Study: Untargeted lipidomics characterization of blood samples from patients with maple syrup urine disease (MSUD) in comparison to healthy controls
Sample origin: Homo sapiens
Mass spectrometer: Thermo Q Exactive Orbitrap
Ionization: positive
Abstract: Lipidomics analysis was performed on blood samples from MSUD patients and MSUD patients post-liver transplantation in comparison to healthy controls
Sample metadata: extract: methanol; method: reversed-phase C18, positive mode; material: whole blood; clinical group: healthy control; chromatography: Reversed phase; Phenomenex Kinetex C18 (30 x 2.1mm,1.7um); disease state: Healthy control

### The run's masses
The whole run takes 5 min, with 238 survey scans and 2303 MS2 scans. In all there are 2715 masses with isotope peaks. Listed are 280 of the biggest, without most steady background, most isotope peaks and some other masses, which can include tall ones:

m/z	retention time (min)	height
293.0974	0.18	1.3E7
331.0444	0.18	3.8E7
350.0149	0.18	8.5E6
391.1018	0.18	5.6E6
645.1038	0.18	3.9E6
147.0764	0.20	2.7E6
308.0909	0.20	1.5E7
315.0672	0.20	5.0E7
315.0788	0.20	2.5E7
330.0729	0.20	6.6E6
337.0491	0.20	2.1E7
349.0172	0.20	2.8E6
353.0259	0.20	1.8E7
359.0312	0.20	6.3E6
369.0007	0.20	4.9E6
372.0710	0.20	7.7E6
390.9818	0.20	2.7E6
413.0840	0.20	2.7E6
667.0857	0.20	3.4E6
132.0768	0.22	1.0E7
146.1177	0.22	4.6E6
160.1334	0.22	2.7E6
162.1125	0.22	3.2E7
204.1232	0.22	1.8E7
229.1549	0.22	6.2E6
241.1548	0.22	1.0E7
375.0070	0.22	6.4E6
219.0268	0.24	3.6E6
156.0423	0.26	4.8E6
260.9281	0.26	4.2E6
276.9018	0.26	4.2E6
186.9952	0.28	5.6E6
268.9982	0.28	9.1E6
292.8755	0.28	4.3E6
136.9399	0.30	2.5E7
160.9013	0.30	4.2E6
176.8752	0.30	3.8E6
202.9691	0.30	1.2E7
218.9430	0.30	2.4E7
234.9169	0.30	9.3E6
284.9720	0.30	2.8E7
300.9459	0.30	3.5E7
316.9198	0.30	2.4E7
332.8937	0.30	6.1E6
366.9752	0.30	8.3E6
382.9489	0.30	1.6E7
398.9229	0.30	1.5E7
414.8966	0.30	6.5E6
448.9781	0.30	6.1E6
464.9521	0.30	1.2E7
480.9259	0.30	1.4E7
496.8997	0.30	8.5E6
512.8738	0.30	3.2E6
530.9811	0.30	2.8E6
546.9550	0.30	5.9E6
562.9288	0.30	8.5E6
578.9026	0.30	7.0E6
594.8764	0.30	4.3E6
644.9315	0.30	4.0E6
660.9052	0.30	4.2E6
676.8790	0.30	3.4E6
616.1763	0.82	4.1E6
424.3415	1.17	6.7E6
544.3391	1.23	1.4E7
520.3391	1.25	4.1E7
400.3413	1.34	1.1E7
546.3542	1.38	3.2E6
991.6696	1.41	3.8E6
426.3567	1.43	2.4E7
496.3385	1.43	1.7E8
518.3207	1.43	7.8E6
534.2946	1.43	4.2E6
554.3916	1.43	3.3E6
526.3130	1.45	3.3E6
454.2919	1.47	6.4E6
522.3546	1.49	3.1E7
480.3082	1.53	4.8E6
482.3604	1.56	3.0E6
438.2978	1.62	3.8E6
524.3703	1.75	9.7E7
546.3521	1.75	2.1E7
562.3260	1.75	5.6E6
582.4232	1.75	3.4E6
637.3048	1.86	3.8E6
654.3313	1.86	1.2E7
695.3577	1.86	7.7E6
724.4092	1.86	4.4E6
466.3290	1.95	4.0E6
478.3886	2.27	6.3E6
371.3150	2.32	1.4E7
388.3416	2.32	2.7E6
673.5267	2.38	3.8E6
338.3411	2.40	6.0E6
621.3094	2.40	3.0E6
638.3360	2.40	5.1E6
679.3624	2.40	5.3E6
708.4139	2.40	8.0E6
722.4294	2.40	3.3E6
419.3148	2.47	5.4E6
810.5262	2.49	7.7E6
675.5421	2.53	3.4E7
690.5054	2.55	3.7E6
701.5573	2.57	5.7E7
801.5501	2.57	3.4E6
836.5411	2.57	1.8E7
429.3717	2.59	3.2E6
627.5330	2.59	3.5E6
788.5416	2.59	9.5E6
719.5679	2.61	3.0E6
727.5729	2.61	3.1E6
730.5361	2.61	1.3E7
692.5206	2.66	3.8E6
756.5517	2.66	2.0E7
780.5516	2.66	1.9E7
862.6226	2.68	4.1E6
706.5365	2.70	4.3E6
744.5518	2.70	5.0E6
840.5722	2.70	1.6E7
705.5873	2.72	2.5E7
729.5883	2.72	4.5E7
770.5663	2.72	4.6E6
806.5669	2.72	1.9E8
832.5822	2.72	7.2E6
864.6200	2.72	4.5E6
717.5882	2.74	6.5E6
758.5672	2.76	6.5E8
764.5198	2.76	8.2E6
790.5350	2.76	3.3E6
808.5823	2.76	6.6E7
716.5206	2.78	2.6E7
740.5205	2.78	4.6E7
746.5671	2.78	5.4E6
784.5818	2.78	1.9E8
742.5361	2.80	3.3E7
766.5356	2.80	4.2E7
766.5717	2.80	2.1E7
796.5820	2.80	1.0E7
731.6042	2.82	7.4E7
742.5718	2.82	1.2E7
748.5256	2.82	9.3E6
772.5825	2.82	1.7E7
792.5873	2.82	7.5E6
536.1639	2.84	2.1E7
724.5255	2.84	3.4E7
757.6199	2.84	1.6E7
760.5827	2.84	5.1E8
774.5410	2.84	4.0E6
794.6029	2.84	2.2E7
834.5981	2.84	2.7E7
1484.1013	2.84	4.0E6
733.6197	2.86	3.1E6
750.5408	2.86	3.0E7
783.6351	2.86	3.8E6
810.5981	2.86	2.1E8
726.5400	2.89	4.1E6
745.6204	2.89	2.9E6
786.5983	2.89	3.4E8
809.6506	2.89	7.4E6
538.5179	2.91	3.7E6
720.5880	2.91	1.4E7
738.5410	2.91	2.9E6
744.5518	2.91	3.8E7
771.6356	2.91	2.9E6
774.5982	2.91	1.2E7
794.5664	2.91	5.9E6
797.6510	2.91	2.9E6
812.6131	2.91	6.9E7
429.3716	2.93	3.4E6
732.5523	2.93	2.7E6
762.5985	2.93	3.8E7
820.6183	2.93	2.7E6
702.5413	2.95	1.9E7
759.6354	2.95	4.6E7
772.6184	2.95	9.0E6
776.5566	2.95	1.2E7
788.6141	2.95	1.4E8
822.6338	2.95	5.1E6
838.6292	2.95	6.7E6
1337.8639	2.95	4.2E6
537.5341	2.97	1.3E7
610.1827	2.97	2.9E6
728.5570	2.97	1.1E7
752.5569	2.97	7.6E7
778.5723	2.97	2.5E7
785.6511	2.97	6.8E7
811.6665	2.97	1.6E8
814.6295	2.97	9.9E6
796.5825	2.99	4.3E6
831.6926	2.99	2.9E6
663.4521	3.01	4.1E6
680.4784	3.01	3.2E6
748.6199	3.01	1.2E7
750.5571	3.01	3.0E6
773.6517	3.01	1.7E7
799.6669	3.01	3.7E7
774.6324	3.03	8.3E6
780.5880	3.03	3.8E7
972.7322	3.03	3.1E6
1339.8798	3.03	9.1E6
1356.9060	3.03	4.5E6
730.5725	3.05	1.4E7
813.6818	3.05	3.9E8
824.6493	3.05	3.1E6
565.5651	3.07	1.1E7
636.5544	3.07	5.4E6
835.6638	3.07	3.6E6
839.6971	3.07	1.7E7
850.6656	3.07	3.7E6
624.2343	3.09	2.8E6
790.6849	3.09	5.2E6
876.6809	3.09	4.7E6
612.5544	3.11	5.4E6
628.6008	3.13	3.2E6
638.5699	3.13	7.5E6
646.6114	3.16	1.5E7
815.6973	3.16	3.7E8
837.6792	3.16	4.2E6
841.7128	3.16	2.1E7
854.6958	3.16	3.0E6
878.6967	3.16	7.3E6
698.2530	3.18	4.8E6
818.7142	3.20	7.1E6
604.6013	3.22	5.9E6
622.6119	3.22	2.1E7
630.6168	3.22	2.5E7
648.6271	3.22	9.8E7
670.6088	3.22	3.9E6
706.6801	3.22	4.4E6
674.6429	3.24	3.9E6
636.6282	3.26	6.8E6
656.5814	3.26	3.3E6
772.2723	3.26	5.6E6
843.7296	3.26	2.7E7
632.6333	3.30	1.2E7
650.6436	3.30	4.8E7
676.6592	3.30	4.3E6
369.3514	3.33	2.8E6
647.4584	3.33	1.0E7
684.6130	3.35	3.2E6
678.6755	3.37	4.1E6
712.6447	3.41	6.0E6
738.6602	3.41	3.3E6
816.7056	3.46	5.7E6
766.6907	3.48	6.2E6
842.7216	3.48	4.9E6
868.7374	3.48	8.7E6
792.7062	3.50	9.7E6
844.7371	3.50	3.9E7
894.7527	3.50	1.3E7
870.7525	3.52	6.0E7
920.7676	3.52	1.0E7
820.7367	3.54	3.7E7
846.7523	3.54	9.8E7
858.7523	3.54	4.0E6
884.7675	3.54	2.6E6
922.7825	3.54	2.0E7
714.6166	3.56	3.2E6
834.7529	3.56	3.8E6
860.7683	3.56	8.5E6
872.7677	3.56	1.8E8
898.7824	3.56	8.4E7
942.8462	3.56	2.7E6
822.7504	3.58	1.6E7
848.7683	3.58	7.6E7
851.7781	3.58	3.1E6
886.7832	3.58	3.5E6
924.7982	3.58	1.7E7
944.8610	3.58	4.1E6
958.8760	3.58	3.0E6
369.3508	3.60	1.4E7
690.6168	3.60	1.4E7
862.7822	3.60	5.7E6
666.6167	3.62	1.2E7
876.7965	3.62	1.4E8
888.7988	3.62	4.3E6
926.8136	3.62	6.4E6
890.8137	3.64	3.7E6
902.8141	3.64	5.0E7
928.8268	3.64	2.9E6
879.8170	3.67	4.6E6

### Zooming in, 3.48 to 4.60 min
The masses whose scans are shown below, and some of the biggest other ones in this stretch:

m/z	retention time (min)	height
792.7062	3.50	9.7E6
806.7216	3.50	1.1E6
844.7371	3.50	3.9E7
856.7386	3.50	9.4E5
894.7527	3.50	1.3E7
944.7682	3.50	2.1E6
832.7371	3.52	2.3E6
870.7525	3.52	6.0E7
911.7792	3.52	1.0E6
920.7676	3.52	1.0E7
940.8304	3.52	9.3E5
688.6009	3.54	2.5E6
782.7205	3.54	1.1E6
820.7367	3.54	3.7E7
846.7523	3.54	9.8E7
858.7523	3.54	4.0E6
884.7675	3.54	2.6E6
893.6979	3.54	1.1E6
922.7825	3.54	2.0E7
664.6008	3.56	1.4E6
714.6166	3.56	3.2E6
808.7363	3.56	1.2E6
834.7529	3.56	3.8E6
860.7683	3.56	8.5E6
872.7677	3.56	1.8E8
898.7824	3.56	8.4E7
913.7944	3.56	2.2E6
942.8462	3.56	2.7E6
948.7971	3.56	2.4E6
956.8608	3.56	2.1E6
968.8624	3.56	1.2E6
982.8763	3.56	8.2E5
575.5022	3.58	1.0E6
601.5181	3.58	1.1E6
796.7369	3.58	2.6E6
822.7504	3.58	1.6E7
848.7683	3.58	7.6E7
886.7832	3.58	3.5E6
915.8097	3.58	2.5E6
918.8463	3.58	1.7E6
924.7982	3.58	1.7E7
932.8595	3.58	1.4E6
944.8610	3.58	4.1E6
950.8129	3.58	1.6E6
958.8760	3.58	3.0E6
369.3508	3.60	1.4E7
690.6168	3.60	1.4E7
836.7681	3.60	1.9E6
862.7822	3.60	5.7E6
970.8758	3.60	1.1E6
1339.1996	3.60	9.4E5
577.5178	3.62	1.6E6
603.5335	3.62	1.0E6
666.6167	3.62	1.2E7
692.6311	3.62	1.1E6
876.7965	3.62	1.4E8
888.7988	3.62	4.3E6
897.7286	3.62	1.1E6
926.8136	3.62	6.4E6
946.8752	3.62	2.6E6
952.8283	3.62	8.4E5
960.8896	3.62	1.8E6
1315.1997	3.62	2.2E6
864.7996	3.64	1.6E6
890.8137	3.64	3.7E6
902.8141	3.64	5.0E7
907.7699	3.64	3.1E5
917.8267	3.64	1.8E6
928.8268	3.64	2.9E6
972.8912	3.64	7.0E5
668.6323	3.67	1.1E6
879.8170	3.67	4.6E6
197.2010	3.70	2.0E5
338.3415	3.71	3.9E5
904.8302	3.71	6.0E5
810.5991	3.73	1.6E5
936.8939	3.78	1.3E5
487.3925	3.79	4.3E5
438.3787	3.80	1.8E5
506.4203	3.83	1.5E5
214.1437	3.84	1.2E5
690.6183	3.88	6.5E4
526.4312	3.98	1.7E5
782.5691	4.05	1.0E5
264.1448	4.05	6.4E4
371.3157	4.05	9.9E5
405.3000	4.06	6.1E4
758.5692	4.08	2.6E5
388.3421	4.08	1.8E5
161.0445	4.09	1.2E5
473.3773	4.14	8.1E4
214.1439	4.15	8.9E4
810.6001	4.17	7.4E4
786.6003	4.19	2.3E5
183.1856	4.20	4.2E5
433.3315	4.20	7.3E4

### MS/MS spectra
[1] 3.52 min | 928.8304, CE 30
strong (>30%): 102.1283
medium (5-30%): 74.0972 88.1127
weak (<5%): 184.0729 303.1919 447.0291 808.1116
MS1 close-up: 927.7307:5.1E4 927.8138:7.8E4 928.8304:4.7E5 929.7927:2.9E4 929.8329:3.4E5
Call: Best ion formula, uncertain: C59H110NO6+. A better scan would help confirm this. Estimated probability 0.69.

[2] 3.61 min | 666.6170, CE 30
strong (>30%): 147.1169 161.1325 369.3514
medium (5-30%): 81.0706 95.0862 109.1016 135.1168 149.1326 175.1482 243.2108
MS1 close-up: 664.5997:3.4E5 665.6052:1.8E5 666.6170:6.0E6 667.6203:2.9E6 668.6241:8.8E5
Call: Level 3: CE 18:2 | C45H76O2 | [M+NH4]+. Double-bond position and branching are not determined.
Fragment ions:
81.0706 C6H9+
95.0862 C7H11+
109.1016 C8H13+
135.1168 C10H15+
147.1169 C11H15+
149.1326 C11H17+
161.1325 C12H17+
175.1482 C13H19+
243.2108 C18H27+

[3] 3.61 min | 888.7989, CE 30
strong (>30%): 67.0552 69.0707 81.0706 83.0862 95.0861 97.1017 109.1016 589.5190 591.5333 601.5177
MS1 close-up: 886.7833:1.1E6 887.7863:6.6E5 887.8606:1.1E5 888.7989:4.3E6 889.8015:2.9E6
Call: Lipid: TG 53:3 (C56H102O6, [M+NH4]+). Only the total of carbons and double bonds is known.
Fragment ions:
67.0552 C5H7+
69.0707 C5H9+
81.0706 C6H9+
83.0862 C6H11+
95.0861 C7H11+
97.1017 C7H13+
109.1016 C8H13+
589.5190 C38H69O4+

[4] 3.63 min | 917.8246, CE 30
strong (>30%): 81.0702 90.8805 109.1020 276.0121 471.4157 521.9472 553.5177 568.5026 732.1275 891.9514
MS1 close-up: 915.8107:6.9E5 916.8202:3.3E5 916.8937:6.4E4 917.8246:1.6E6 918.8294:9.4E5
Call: Composition C57H109N2O6+; not identified further. Another ion of the same compound would help confirm this. Much of the strong signal is not assigned to this ion.

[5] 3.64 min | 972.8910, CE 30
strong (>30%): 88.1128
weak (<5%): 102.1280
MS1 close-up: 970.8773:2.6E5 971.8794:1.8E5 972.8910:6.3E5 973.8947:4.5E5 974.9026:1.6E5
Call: Best ion formula, uncertain: C62H118NO6+. Estimated probability 0.59.

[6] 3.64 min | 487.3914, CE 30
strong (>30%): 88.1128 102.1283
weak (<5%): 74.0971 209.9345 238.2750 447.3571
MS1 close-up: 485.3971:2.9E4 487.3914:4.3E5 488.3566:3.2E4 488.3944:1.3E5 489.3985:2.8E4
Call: Ranked ion formulas (unconfirmed): C27H55N2O3S+, score 0.55. Top candidate: [M+H]+ of C27H54N2O3S. Under C27H55N2O3S+: fragment formulas: 102.1283 C6H16N+, 88.1128 C5H14N+, 74.0971 C4H12N+. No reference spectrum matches.

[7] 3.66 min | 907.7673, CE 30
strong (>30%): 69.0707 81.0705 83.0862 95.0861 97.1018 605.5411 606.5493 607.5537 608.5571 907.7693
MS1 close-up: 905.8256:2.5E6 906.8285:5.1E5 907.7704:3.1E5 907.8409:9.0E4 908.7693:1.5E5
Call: No confident formula. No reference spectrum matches.

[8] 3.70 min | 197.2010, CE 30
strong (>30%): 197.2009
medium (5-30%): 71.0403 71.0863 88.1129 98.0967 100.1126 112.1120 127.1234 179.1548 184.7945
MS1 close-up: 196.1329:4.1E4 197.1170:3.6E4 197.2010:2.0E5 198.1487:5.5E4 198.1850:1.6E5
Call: Best ion formula, uncertain: C12H25N2+. Estimated probability 0.82.
Fragment ions:
71.0863 C5H11+
88.1129 C5H14N+
98.0967 C6H12N+
100.1126 C6H14N+
112.1120 C7H14N+
127.1234 C7H15N2+
197.2009 C12H25N2+ (precursor)

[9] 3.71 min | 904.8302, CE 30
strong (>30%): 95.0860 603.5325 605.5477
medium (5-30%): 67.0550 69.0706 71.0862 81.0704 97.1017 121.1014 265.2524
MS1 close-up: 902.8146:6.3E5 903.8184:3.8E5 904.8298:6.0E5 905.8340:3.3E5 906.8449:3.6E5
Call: Composition C57H110NO6+; not identified further. Estimated probability 1.00. Likely class: Glycerolipids.
Fragment ions:
67.0550 C5H7+
69.0706 C5H9+
71.0862 C5H11+
81.0704 C6H9+
95.0860 C7H11+
97.1017 C7H13+
121.1014 C9H13+

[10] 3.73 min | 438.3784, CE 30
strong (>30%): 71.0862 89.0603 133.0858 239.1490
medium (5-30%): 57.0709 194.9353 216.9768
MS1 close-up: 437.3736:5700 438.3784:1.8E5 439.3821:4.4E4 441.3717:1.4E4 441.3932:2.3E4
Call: Likely formula C23H48O6 ([M+NH4]+, ion C23H52NO6+). Estimated probability 0.94. Likely class: Organooxygen compounds.
Fragment ions:
57.0709 C4H9+
71.0862 C5H11+
239.1490 C10H23O6+

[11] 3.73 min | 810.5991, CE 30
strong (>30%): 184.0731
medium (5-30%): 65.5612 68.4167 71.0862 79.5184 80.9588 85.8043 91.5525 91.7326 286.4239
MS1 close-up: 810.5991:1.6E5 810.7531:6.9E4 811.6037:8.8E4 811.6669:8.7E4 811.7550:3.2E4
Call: Composition C46H85NO8P+; not identified further. Estimated probability 0.96. Likely class: Glycerophospholipids.
Fragment ions:
71.0862 C5H11+

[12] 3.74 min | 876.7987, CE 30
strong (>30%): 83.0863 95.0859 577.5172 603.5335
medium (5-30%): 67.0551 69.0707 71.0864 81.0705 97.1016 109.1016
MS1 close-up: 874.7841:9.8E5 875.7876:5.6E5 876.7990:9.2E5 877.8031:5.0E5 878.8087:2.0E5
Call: Lipid: TG 52:2 (C55H102O6, [M+NH4]+). Sum composition; the individual chains are not resolved.
Fragment ions:
67.0551 C5H7+
69.0707 C5H9+
71.0864 C5H11+
81.0705 C6H9+
83.0863 C6H11+
95.0859 C7H11+
97.1016 C7H13+
109.1016 C8H13+

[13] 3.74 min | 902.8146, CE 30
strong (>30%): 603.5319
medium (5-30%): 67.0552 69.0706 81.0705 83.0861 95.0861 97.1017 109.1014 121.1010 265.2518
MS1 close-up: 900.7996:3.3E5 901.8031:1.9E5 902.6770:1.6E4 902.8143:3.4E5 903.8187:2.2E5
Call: Composition C57H108NO6+; not identified further. Estimated probability 0.99. Likely class: Glycerolipids.
Fragment ions:
67.0552 C5H7+
69.0706 C5H9+
81.0705 C6H9+
83.0861 C6H11+
95.0861 C7H11+
97.1017 C7H13+
109.1014 C8H13+
121.1010 C9H13+

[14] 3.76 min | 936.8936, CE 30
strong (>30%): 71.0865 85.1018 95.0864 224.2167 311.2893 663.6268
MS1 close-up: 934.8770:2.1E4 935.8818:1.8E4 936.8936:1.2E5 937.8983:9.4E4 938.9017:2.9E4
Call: Best ion formula, uncertain: C59H118NO6+.

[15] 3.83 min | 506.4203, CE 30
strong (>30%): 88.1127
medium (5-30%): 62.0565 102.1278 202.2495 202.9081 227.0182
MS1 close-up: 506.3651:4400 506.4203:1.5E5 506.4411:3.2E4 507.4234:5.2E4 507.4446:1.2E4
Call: Ranked ion formulas (unconfirmed): C31H56NO4+, score 0.63. Under C31H56NO4+: fragment formulas: 102.1278 C6H16N+, 88.1127 C5H14N+. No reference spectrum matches.

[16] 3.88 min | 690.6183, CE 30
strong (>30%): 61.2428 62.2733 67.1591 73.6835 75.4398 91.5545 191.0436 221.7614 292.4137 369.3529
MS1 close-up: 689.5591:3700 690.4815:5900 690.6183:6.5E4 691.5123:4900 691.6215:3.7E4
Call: Likely the lipid CE 20:4 (C47H76O2, [M+NH4]+). Much of the strong signal is not assigned to this ion.

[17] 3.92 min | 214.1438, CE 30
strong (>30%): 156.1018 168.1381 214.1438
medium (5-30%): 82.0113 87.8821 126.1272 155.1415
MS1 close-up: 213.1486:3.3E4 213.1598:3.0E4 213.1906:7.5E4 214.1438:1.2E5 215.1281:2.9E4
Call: Composition C11H20NO3+; not identified further. A better scan would help confirm this.

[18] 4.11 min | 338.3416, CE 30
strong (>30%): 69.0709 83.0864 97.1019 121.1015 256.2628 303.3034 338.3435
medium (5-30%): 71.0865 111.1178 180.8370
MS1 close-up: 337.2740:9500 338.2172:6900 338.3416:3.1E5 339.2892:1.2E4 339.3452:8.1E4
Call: Composition C22H44NO+; not identified further. Estimated probability 0.98.
Fragment ions:
69.0709 C5H9+
71.0865 C5H11+
83.0864 C6H11+
97.1019 C7H13+
111.1178 C8H15+
121.1015 C9H13+
338.3435 C22H44NO+ (precursor)

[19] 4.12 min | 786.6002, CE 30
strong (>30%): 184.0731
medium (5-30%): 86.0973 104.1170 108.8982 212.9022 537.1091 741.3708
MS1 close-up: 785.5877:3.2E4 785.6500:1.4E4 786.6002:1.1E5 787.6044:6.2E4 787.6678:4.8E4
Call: phosphatidylcholine; PC 36:2; C44H84NO8P; [M+H]+. Only the total of carbons and double bonds is known.
Fragment ions:
86.0973 C5H12N+

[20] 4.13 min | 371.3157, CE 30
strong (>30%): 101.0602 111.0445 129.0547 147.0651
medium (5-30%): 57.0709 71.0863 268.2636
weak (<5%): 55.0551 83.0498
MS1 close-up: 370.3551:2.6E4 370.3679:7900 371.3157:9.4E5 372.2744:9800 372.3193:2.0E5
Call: Neutral formula C22H42O4 ([M+H]+); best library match Di(2-ethylhexyl) adipate, SMILES CCCCC(CC)COC(=O)CCCCC(=O)OCC(CC)CCCC. Class: Lipids and lipid-like molecules / Fatty Acyls.
Fragment ions:
55.0551 C4H7+
57.0709 C4H9+ (*CCCC)
71.0863 C5H11+
83.0498 C5H7O+
101.0602 C5H9O2+
111.0445 C6H7O2+
129.0547 C6H9O3+
147.0651 C6H11O4+

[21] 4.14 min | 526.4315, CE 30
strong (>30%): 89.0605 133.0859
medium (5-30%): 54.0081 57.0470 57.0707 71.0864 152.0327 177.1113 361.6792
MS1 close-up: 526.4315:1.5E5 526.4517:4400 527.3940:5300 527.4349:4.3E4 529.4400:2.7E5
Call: Likely formula C27H56O8 ([M+NH4]+, ion C27H60NO8+). Estimated probability 0.95. Likely class: Organooxygen compounds.
Chance of each structure for C27H56O8 [M+NH4]+:
0.62 CCCCCCCCCCCCCOCCOCCOCCOCCOCCOCCOCCO
0.04 CC(C)CCCCCCCCCCOCCOCCOCCOCCOCCOCCOCCO
0.34 not listed
Fragment ions:
57.0707 C4H9+
71.0864 C5H11+

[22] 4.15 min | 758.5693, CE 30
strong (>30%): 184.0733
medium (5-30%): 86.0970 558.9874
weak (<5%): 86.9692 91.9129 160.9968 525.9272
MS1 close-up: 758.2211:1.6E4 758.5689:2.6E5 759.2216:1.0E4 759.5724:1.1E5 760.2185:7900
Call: phosphatidylcholine; PC 34:2; C42H80NO8P; [M+H]+.
Fragment ions:
86.0970 C5H12N+
184.0733 C5H15NO4P+

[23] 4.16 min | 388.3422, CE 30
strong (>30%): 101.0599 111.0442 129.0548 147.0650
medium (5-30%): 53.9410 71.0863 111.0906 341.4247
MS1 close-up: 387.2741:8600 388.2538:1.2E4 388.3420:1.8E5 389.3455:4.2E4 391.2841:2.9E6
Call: C22H42O4, seen as [M+NH4]+; assigned to Di(2-ethylhexyl) adipate, CCCCC(CC)COC(=O)CCCCC(=O)OCC(CC)CCCC. Estimated probability 0.91. Likely class: Fatty Acyls.
Chance of each structure for C22H42O4 [M+NH4]+:
0.91 Di(2-ethylhexyl) adipate, CCCCC(CC)COC(=O)CCCCC(=O)OCC(CC)CCCC
0.09 not listed
Fragment ions:
71.0863 C5H11+
101.0599 C5H9O2+
111.0442 C6H7O2+
129.0548 C6H9O3+
147.0650 C6H11O4+

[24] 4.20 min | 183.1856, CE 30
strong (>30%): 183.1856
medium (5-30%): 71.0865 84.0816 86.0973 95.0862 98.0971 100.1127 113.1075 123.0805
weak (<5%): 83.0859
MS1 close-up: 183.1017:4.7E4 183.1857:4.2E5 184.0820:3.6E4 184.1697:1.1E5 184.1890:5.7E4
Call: Composition C11H23N2+; not identified further. Estimated probability 0.95.
Chance of each structure for C11H22N2 [M+H]+:
0.10 N,N'-dipentylmethanediimine, CCCCCN=C=NCCCCC
0.90 not listed
Fragment ions:
71.0865 C5H11+
83.0859 C6H11+
84.0816 C5H10N+
86.0973 C5H12N+
95.0862 C7H11+
98.0971 C6H12N+
100.1127 C6H14N+
113.1075 C6H13N2+
183.1856 C11H23N2+ (precursor)

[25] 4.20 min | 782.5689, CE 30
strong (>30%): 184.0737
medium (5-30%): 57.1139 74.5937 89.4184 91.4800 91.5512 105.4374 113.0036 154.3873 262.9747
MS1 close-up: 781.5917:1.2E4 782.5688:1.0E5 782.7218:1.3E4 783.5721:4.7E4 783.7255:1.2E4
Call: Likely formula C44H80NO8P ([M+H]+, ion C44H81NO8P+). Estimated probability 0.90. Likely class: Glycerophospholipids.
Fragment ions:
184.0737 C5H15NO4P+

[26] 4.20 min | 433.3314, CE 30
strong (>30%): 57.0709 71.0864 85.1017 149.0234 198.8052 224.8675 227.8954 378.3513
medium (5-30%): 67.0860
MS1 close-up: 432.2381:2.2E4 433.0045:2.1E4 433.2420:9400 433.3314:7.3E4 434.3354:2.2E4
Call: Likely formula C27H44O4 ([M+H]+, ion C27H45O4+). Estimated probability 0.87.
Chance of each structure for C27H44O4 [M+H]+:
0.14 CC(C)CCCCCCCOC(=O)c1ccccc1C(=O)OCCCCCCC(C)C
0.09 2-O-decyl 1-O-nonyl benzene-1,2-dicarboxylate, CCCCCCCCCCOC(=O)c1ccccc1C(=O)OCCCCCCCCC
0.77 not listed
Fragment ions:
57.0709 C4H9+
71.0864 C5H11+
85.1017 C6H13+
149.0234 C8H5O3+

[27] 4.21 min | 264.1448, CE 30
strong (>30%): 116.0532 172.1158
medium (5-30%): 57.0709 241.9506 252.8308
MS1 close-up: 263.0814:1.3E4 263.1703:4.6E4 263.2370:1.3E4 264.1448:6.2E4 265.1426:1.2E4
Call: Ranked ion formulas (unconfirmed): C12H26NOS2+, score 0.16. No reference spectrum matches.

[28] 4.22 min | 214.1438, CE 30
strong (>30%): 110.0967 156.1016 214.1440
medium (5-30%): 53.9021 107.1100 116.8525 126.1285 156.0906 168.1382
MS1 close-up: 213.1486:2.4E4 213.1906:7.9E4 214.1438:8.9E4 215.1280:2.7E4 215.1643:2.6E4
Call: Composition C11H20NO3+; not identified further. A better scan would help confirm this.

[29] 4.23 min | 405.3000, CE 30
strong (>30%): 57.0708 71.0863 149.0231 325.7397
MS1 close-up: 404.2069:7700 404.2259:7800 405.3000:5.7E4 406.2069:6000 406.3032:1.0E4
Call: [M+H]+ of C25H40O4; a weak lead is 2-O-(7-methyloctyl) 1-O-octyl benzene-1,2-dicarboxylate, CCCCCCCCOC(=O)c1ccccc1C(=O)OCCCCCCC(C)C or something close to it. Estimated probability 0.52. Likely class: Benzene and substituted derivatives.
Fragment ions:
57.0708 C4H9+
71.0863 C5H11+
149.0231 C8H5O3+

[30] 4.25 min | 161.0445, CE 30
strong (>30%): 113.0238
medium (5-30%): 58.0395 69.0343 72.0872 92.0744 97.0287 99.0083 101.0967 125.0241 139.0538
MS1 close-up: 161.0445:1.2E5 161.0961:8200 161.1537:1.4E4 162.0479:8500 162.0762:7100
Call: Best ion formula, uncertain: C6H9O5+. Estimated probability 0.88.
Chance of each structure for C6H8O5 [M+H]+:
0.13 2-(1,2-dihydroxyethyl)-4-hydroxy-2H-furan-5-one, O=C1OC(C(O)CO)C=C1O
0.05 2-[(1S)-1,2-dihydroxyethyl]-3-hydroxy-2H-furan-5-one, O=C1C=C(O)C(C(O)CO)O1
0.82 not listed
Fragment ions:
69.0343 C4H5O+
97.0287 C5H5O2+
99.0083 C4H3O3+
113.0238 C5H5O3+
125.0241 C6H5O3+

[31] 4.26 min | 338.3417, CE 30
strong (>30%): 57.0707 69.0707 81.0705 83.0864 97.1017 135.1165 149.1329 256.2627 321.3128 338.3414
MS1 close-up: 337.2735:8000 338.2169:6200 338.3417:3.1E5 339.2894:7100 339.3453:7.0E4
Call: Composition C22H44NO+; not identified further. Estimated probability 0.95.
Fragment ions:
57.0707 C4H9+
69.0707 C5H9+
81.0705 C6H9+
83.0864 C6H11+
97.1017 C7H13+
135.1165 C10H15+
149.1329 C11H17+
338.3414 C22H44NO+ (precursor)

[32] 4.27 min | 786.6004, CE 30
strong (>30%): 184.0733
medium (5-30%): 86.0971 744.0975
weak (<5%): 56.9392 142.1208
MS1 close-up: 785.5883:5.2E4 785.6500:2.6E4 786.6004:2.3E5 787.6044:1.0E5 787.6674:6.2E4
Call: Lipid: PC 36:2 (C44H84NO8P, [M+H]+). Only the total of carbons and double bonds is known.
Fragment ions:
86.0971 C5H12N+
184.0733 C5H15NO4P+

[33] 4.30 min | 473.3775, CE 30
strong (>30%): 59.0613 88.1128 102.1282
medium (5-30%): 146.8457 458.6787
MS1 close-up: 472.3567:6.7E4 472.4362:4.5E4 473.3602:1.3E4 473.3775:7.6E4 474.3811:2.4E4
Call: No confident formula. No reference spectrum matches.

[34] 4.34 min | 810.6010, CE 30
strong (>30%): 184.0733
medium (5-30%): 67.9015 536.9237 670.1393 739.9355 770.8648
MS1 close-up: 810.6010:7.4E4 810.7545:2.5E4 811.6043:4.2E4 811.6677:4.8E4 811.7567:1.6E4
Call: [M+H]+ of PC 38:4, C46H84NO8P (rule-based lipid annotation).
Fragment ions:
184.0733 C5H15NO4P+

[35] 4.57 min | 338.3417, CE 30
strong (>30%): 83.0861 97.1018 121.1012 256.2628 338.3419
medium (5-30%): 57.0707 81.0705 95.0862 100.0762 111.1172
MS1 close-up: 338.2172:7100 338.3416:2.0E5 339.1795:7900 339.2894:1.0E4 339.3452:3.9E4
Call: Likely the lipid FA 22:1 amide (C22H43NO, [M+H]+). Estimated probability 0.82.
Fragment ions:
57.0707 C4H9+
81.0705 C6H9+
83.0861 C6H11+
95.0862 C7H11+
97.1018 C7H13+
100.0762 C5H10NO+
111.1172 C8H15+
121.1012 C9H13+
338.3419 C22H44NO+ (precursor)

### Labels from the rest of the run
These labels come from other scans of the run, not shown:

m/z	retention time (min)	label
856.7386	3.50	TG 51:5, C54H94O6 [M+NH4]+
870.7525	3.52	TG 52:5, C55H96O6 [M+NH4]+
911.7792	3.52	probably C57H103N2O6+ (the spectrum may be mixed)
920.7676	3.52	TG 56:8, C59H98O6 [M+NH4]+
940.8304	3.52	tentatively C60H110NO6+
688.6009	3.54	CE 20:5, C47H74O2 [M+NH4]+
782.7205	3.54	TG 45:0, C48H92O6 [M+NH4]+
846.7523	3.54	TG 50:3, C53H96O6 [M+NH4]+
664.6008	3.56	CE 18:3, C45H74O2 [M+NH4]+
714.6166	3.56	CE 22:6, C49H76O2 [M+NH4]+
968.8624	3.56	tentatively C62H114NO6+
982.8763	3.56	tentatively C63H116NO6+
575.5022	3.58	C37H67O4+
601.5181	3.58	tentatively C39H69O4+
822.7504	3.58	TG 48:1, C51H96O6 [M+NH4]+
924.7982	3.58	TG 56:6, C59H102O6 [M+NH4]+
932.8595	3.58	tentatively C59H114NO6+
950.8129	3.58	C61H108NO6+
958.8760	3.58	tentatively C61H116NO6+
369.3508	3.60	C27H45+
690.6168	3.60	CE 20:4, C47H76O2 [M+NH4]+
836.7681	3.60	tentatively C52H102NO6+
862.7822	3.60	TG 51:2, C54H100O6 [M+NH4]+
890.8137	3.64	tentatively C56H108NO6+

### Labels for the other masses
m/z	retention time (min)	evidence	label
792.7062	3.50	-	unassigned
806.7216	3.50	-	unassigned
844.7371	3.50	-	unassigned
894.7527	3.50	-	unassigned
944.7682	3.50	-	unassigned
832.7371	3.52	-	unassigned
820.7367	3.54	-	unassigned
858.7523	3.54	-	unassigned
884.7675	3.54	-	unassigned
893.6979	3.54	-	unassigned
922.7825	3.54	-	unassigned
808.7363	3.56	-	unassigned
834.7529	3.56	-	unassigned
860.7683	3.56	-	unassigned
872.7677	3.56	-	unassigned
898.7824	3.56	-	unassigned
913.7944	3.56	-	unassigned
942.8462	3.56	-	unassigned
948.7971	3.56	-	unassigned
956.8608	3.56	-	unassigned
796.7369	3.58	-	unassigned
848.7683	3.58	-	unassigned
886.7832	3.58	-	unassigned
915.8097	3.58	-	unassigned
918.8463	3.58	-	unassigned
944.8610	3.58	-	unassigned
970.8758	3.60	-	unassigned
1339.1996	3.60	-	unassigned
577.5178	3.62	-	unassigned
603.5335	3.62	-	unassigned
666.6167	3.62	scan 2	CE 18:2, C45H76O2 [M+NH4]+
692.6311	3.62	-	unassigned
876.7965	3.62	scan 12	TG 52:2, C55H102O6 [M+NH4]+
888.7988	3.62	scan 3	TG 53:3, C56H102O6 [M+NH4]+
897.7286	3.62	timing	probably [M+K]+ of the molecule that gives 876.7965 (TG 52:2)
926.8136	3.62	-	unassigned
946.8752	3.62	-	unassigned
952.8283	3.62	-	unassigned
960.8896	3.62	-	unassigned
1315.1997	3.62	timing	probably [2M+NH4]+ of the molecule that gives 666.6167 (CE 18:2)
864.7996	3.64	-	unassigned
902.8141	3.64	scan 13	C57H108NO6+
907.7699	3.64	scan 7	unassigned
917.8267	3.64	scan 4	probably C57H109N2O6+ (the spectrum may be mixed)
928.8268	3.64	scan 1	tentatively C59H110NO6+
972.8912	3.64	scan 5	tentatively C62H118NO6+
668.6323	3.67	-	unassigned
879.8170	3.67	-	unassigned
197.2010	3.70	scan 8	tentatively C12H25N2+
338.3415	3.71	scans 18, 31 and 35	likely FA 22:1 amide, C22H43NO [M+H]+, usually a lab contaminant
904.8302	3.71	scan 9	C57H110NO6+
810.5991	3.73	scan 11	C46H85NO8P+
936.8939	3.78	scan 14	tentatively C59H118NO6+
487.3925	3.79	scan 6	unassigned
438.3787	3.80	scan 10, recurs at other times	probably C23H48O6 [M+NH4]+ (perhaps background, or a peak's tail)
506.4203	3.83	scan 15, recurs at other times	unassigned (perhaps background, or a peak's tail)
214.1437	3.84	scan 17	probably C11H20NO3+
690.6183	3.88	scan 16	likely CE 20:4, C47H76O2 [M+NH4]+ (the spectrum may be mixed)
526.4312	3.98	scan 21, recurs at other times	probably C27H56O8 [M+NH4]+ (perhaps background, or a peak's tail)
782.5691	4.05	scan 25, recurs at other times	probably C44H80NO8P [M+H]+ (perhaps background, or a peak's tail)
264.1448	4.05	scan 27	unassigned
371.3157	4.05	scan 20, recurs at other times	putatively Di(2-ethylhexyl) adipate, C22H42O4 [M+H]+, usually a lab contaminant (perhaps background, or a peak's tail)
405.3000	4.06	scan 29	tentatively 2-O-(7-methyloctyl) 1-O-octyl benzene-1,2-dicarboxylate or an isomer, C25H40O4 [M+H]+, usually a lab contaminant
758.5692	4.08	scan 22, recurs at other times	PC 34:2, C42H80NO8P [M+H]+ (perhaps background, or a peak's tail)
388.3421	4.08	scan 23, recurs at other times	Di(2-ethylhexyl) adipate, C22H42O4 [M+NH4]+, usually a lab contaminant (perhaps background, or a peak's tail)
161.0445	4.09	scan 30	tentatively C6H9O5+
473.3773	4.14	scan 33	unassigned
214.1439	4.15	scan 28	probably C11H20NO3+
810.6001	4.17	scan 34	PC 38:4, C46H84NO8P [M+H]+
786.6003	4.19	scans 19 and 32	PC 36:2, C44H84NO8P [M+H]+
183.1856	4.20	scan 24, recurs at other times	C11H23N2+ (perhaps background, or a peak's tail)
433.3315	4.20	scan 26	probably C27H44O4 [M+H]+

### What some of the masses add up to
- At 3.62 min, 2 masses probably come from one molecule, TG 52:2 (C55H102O6): 876.7965 [M+NH4]+ and 897.7286 [M+K]+.
- At 3.62 min, 2 masses probably come from one molecule, CE 18:2 (C45H76O2): 666.6167 [M+NH4]+ and 1315.1997 [2M+NH4]+.